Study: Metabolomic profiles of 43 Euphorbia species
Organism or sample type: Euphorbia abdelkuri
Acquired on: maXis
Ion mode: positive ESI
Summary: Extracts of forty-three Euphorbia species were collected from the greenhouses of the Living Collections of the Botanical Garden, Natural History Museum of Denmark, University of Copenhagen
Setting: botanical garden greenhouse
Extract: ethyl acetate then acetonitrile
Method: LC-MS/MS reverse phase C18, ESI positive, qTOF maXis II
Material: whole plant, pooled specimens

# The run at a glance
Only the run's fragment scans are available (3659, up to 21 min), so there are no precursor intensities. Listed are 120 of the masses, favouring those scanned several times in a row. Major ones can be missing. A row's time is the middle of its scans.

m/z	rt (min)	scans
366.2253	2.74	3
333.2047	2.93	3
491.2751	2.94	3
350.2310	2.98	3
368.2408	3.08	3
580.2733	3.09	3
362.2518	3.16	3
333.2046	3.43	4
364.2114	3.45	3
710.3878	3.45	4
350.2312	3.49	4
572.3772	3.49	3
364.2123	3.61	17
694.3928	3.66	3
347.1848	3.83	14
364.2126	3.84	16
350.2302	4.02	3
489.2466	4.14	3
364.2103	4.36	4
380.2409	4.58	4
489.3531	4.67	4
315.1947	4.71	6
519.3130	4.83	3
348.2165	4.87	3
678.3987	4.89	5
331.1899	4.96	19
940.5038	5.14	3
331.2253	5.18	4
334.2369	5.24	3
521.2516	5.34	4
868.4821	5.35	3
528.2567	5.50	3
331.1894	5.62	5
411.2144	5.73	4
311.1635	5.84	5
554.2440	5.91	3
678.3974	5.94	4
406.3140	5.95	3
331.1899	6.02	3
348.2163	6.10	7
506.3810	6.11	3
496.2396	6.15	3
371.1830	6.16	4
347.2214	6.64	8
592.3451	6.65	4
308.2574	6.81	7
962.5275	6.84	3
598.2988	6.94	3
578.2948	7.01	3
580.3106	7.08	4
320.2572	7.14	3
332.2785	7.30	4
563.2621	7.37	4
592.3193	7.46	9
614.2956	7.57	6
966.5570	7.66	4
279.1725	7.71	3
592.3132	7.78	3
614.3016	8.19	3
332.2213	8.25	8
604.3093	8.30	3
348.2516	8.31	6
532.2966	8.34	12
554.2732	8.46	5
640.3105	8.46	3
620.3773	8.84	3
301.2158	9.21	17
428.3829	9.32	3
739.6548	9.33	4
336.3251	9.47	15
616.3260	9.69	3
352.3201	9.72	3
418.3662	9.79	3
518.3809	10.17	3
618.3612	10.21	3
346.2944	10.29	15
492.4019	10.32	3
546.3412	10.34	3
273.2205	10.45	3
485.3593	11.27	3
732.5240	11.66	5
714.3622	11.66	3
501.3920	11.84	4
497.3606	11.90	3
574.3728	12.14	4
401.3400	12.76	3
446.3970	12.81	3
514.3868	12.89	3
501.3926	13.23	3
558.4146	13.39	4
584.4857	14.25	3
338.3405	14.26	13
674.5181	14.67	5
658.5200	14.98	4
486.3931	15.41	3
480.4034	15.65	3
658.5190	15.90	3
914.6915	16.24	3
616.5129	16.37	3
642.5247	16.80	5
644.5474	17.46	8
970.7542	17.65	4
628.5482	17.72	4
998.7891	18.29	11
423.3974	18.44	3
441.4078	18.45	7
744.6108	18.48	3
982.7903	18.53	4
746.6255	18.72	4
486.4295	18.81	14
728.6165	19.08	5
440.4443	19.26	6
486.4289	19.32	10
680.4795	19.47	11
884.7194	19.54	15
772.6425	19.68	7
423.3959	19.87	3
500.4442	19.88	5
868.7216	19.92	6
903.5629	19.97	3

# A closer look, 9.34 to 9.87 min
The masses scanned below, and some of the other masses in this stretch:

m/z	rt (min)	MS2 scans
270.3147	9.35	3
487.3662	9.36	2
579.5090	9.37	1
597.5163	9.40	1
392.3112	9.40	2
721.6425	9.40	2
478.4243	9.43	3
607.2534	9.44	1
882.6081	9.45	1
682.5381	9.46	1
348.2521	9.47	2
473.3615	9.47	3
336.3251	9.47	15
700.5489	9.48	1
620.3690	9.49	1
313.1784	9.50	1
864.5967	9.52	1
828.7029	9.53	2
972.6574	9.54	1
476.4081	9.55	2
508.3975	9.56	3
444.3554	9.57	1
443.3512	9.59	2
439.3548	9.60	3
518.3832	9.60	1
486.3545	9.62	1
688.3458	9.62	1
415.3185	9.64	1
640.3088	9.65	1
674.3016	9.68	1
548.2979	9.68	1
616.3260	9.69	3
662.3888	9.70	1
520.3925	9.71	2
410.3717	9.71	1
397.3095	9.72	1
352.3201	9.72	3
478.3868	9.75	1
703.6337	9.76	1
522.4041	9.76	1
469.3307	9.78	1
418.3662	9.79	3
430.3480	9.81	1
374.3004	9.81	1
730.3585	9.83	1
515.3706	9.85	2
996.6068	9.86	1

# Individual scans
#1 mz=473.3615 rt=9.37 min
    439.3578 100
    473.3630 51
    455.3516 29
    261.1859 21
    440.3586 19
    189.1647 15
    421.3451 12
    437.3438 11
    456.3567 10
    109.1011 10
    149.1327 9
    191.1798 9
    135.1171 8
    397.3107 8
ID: Mass differences fit H2O to 455.3516. By mass alone: 109.1011 C8H13+. No confident formula. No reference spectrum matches.

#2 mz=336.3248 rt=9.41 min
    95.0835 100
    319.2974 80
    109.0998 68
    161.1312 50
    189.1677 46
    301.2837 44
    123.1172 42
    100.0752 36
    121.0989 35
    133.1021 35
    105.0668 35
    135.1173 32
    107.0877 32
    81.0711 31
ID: Ion formula C22H42NO+; adduct and structure open.

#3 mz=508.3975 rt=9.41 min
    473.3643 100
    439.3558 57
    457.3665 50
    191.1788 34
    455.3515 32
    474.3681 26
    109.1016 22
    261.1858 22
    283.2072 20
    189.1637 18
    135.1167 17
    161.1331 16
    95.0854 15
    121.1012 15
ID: Ion formula C30H54NO5+; adduct and structure open. A better scan would help confirm this.

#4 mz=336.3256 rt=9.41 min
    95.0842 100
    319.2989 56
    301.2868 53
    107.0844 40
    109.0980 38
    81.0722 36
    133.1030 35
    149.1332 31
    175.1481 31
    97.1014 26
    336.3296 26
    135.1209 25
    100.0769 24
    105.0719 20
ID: A weak lead: FA 22:2 amide, C22H41NO, [M+H]+.

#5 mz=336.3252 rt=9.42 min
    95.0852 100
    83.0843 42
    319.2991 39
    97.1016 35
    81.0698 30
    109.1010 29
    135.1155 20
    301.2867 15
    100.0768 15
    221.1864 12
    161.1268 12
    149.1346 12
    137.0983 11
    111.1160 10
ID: Ion formula C22H42NO+; adduct and structure open. A better scan would help confirm this.
Annotated peaks: 301.2867: C22H37+ | 135.1155: C10H15+ | 111.1160: C8H15+ | 109.1010: C8H13+ | 95.0852: C7H11+ | 83.0843: C6H11+ | 81.0698: C6H9+

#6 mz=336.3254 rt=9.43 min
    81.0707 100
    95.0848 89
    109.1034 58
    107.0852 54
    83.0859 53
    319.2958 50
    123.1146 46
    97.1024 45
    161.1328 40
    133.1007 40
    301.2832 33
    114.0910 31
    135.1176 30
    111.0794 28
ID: Ion formula C22H42NO+; adduct and structure open. A better scan would help confirm this.

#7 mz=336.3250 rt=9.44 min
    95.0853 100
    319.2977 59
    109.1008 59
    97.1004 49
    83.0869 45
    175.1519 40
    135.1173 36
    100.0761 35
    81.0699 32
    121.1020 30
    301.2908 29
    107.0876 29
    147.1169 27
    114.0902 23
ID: Ion formula C22H42NO+; adduct and structure open. A better scan would help confirm this.

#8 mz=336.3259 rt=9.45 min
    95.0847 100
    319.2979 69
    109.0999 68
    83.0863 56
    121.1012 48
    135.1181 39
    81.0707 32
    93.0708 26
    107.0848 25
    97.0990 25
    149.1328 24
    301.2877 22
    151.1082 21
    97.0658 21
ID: Ion formula C22H42NO+; adduct and structure open. A better scan would help confirm this.
Annotated peaks: 319.2979: C22H39O+ | 301.2877: C22H37+ | 109.0999: C8H13+ | 107.0848: C8H11+ | 95.0847: C7H11+

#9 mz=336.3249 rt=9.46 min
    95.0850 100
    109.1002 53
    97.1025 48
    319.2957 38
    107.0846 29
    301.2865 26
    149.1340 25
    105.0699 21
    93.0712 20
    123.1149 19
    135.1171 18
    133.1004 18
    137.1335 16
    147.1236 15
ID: Ion C22H42NO+, likely [M+H]+ of C22H41NO; structure open.
Annotated peaks: 301.2865: C22H37+ | 133.1004: C10H13+ | 109.1002: C8H13+ | 107.0846: C8H11+ | 105.0699: C8H9+ | 95.0850: C7H11+

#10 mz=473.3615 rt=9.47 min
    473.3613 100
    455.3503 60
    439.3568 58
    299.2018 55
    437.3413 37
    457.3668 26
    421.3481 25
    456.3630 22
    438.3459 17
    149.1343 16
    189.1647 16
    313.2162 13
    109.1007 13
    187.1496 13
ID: Mass differences fit H2O to 455.3503, 2 H2O to 437.3413. By mass alone: 109.1007 C8H13+. Formula candidates: C27H53O4S+ 0.10. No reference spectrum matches.

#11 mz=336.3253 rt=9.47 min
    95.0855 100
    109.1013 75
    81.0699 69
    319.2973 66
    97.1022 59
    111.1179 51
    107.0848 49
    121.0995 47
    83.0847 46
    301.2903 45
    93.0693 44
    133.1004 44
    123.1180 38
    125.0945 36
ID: Ion formula C22H42NO+; adduct and structure open. A better scan would help confirm this.

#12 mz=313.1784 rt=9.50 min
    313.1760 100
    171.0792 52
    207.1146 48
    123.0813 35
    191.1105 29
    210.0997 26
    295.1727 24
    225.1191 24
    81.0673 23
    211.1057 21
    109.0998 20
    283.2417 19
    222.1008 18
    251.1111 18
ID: Ion formula C20H25O3+; adduct and structure open. Much of the strong signal is not assigned to this ion.

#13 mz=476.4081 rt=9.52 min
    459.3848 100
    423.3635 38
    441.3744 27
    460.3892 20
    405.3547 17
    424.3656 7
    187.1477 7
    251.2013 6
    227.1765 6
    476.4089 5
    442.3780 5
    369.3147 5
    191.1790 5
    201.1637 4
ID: Tentative composition C30H54NO3+. A better scan would help confirm this.

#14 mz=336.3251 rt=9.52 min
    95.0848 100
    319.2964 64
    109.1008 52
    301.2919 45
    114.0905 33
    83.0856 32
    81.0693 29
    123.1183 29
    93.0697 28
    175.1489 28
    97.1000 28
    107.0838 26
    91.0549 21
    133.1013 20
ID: Ion formula C22H42NO+; adduct and structure open.
Annotated peaks: 319.2964: C22H39O+ | 114.0905: C6H12NO+ | 109.1008: C8H13+ | 107.0838: C8H11+ | 97.1000: C7H13+ | 95.0848: C7H11+ | 93.0697: C7H9+ | 83.0856: C6H11+ | 81.0693: C6H9+

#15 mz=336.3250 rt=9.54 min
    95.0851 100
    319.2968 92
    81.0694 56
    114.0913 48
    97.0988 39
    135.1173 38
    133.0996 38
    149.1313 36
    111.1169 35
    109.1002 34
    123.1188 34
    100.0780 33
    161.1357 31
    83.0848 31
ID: Ion C22H42NO+, likely [M+H]+ of C22H41NO; structure open.
Annotated peaks: 319.2968: C22H39O+ | 133.0996: C10H13+ | 114.0913: C6H12NO+ | 111.1169: C8H15+ | 109.1002: C8H13+ | 95.0851: C7H11+ | 83.0848: C6H11+ | 81.0694: C6H9+

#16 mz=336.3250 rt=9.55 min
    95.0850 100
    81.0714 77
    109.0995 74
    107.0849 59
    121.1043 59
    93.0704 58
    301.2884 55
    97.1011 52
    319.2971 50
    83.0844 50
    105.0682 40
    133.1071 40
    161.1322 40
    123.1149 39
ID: Ion formula C22H42NO+; adduct and structure open.
Annotated peaks: 319.2971: C22H39O+ | 301.2884: C22H37+ | 161.1322: C12H17+ | 109.0995: C8H13+ | 107.0849: C8H11+ | 105.0682: C8H9+ | 97.1011: C7H13+ | 95.0850: C7H11+ | 83.0844: C6H11+

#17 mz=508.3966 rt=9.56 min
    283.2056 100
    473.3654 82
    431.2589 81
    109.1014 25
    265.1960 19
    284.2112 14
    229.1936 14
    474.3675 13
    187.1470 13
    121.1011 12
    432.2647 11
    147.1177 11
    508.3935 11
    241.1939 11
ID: Tentative composition C30H54NO5+.

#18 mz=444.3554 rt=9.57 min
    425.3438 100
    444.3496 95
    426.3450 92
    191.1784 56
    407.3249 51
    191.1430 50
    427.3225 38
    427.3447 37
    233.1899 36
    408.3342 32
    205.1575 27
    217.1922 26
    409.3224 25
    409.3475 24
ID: Mass differences fit H2O to 426.3450, 2 H2O to 408.3342. No confident formula. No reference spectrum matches.

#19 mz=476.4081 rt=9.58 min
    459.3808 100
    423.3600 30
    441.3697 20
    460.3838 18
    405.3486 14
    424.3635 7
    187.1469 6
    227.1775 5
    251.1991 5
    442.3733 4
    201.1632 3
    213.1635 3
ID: Ion formula C30H54NO3+; adduct and structure open.
Annotated peaks: 459.3808: C30H51O3+ | 441.3697: C30H49O2+ | 423.3600: C30H47O+ | 405.3486: C30H45+ | 251.1991: C16H27O2+ | 227.1775: C17H23+ | 187.1469: C14H19+

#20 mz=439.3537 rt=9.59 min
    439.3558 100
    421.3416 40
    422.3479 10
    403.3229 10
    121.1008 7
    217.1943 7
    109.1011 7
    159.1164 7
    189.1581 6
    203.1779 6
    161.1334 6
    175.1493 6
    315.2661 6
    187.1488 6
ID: Ion formula C30H47O2+; adduct and structure open. Likely class: Prenol lipids.
Annotated peaks: 439.3558: C30H47O2+ (precursor) | 421.3416: C30H45O+ | 315.2661: C22H35O+ | 217.1943: C16H25+ | 203.1779: C15H23+ | 159.1164: C12H15+ | 109.1011: C8H13+

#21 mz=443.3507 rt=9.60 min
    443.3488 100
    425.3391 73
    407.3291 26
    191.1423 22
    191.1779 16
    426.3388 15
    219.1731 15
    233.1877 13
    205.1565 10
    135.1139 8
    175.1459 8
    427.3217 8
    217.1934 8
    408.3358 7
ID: Tentative composition C29H47O3+.
Annotated peaks: 443.3488: C29H47O3+ (precursor) | 425.3391: C29H45O2+ | 407.3291: C29H43O+ | 233.1877: C16H25O+ | 219.1731: C15H23O+ | 217.1934: C16H25+ | 205.1565: C14H21O+ | 191.1423: C13H19O+

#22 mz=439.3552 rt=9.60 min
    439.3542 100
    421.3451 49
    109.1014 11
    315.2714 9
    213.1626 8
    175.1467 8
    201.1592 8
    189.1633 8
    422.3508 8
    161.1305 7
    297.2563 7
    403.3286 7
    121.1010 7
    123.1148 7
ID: Ion formula C30H47O2+; adduct and structure open.
Annotated peaks: 439.3542: C30H47O2+ (precursor) | 421.3451: C30H45O+ | 297.2563: C22H33+ | 213.1626: C16H21+ | 189.1633: C14H21+ | 175.1467: C13H19+ | 161.1305: C12H17+ | 109.1014: C8H13+

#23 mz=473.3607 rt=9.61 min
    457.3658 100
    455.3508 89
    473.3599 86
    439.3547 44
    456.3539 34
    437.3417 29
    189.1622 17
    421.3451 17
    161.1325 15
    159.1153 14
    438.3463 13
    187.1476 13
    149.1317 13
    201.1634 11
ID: Precursor ion composition C30H49O4+; no structure assigned.
Annotated peaks: 473.3599: C30H49O4+ (precursor) | 455.3508: C30H47O3+ | 201.1634: C15H21+ | 189.1622: C14H21+ | 187.1476: C14H19+ | 159.1153: C12H15+

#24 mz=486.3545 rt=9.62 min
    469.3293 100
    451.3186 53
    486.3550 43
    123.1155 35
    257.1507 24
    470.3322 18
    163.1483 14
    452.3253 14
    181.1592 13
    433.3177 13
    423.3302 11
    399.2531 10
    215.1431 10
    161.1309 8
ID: Tentative composition C30H48NO4+.
Annotated peaks: 486.3550: C30H48NO4+ (precursor) | 469.3293: C30H45O4+ | 452.3253: C30H44O3+• | 451.3186: C30H43O3+ | 433.3177: C26H43NO4+• | 423.3302: C25H45NO4+• | 257.1507: C17H21O2+ | 161.1309: C12H17+ | 123.1155: C9H15+

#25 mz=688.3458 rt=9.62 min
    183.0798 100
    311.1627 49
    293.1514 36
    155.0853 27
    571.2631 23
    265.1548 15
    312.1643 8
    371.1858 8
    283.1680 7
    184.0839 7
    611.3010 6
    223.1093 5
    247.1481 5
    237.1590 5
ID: Ion C40H50NO9+, likely [M+NH4]+ of C40H46O9; structure open.
Annotated peaks: 571.2631: C35H39O7+ | 311.1627: C20H23O3+ | 293.1514: C20H21O2+ | 283.1680: C19H23O2+ | 223.1093: C16H15O+ | 183.0798: C13H11O+ | 155.0853: C12H11+

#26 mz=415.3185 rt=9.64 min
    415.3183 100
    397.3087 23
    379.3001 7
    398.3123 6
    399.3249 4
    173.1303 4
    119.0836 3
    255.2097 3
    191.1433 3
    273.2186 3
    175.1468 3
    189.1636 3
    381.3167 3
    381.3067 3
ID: Mass differences fit H2O to 397.3087. No confident formula. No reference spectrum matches.

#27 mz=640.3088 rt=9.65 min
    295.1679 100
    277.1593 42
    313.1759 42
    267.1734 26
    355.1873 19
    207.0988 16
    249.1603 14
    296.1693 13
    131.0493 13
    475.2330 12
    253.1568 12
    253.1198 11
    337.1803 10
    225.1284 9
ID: Ion C35H46NO10+, likely [M+NH4]+ of C35H42O10; structure open.
Annotated peaks: 475.2330: C29H33NO5+• | 355.1873: C22H27O4+ | 337.1803: C25H23N+• | 295.1679: C20H23O2+ | 267.1734: C19H23O+ | 253.1568: C18H21O+ | 253.1198: C17H17O2+

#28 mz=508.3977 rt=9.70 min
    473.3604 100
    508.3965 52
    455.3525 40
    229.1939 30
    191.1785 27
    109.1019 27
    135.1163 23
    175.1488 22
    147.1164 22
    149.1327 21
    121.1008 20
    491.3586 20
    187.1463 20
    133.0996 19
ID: Ion C30H54NO5+, likely [M+NH4]+ of C30H50O5; structure open.
Annotated peaks: 508.3965: C30H54NO5+ (precursor) | 473.3604: C30H49O4+ | 229.1939: C17H25+ | 187.1463: C14H19+ | 147.1164: C11H15+ | 135.1163: C10H15+ | 133.0996: C10H13+

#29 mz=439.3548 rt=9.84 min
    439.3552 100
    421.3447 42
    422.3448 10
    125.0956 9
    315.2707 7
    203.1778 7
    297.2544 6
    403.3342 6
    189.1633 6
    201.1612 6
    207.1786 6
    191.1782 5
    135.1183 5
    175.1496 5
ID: Ion formula C30H47O2+; adduct and structure open.
Annotated peaks: 439.3552: C30H47O2+ (precursor) | 421.3447: C30H45O+ | 403.3342: C30H43+ | 297.2544: C22H33+ | 203.1778: C15H23+ | 189.1633: C14H21+ | 125.0956: C8H13O+

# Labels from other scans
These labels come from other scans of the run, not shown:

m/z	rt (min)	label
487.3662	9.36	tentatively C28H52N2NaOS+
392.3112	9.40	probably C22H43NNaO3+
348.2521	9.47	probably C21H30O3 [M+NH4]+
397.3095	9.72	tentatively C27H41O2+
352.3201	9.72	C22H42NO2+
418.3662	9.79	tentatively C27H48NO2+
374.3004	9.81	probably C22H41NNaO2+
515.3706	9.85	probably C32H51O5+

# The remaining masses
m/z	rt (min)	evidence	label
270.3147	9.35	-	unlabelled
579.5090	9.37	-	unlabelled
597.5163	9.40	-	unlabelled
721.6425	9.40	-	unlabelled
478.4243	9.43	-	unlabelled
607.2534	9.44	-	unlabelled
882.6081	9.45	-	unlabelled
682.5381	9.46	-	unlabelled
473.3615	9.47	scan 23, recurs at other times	C30H49O4+ (perhaps background, or a peak's tail)
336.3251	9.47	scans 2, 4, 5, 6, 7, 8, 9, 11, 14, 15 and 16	tentatively FA 22:2 amide, C22H41NO [M+H]+, usually a lab contaminant
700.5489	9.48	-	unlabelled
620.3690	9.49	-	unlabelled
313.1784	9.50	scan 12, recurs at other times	probably C20H25O3+ (the spectrum may be mixed) (perhaps background, or a peak's tail)
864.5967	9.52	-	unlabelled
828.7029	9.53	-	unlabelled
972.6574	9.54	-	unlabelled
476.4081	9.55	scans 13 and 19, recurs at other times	tentatively C30H54NO3+ (perhaps background, or a peak's tail)
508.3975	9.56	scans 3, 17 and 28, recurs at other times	probably C30H50O5 [M+NH4]+ (perhaps background, or a peak's tail)
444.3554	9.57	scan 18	unlabelled
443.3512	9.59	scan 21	tentatively C29H47O3+
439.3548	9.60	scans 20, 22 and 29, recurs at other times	C30H47O2+ (perhaps background, or a peak's tail)
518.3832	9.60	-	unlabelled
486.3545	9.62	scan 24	tentatively C30H48NO4+
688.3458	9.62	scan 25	probably C40H46O9 [M+NH4]+
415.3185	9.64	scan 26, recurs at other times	unlabelled (perhaps background, or a peak's tail)
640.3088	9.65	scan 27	probably C35H42O10 [M+NH4]+
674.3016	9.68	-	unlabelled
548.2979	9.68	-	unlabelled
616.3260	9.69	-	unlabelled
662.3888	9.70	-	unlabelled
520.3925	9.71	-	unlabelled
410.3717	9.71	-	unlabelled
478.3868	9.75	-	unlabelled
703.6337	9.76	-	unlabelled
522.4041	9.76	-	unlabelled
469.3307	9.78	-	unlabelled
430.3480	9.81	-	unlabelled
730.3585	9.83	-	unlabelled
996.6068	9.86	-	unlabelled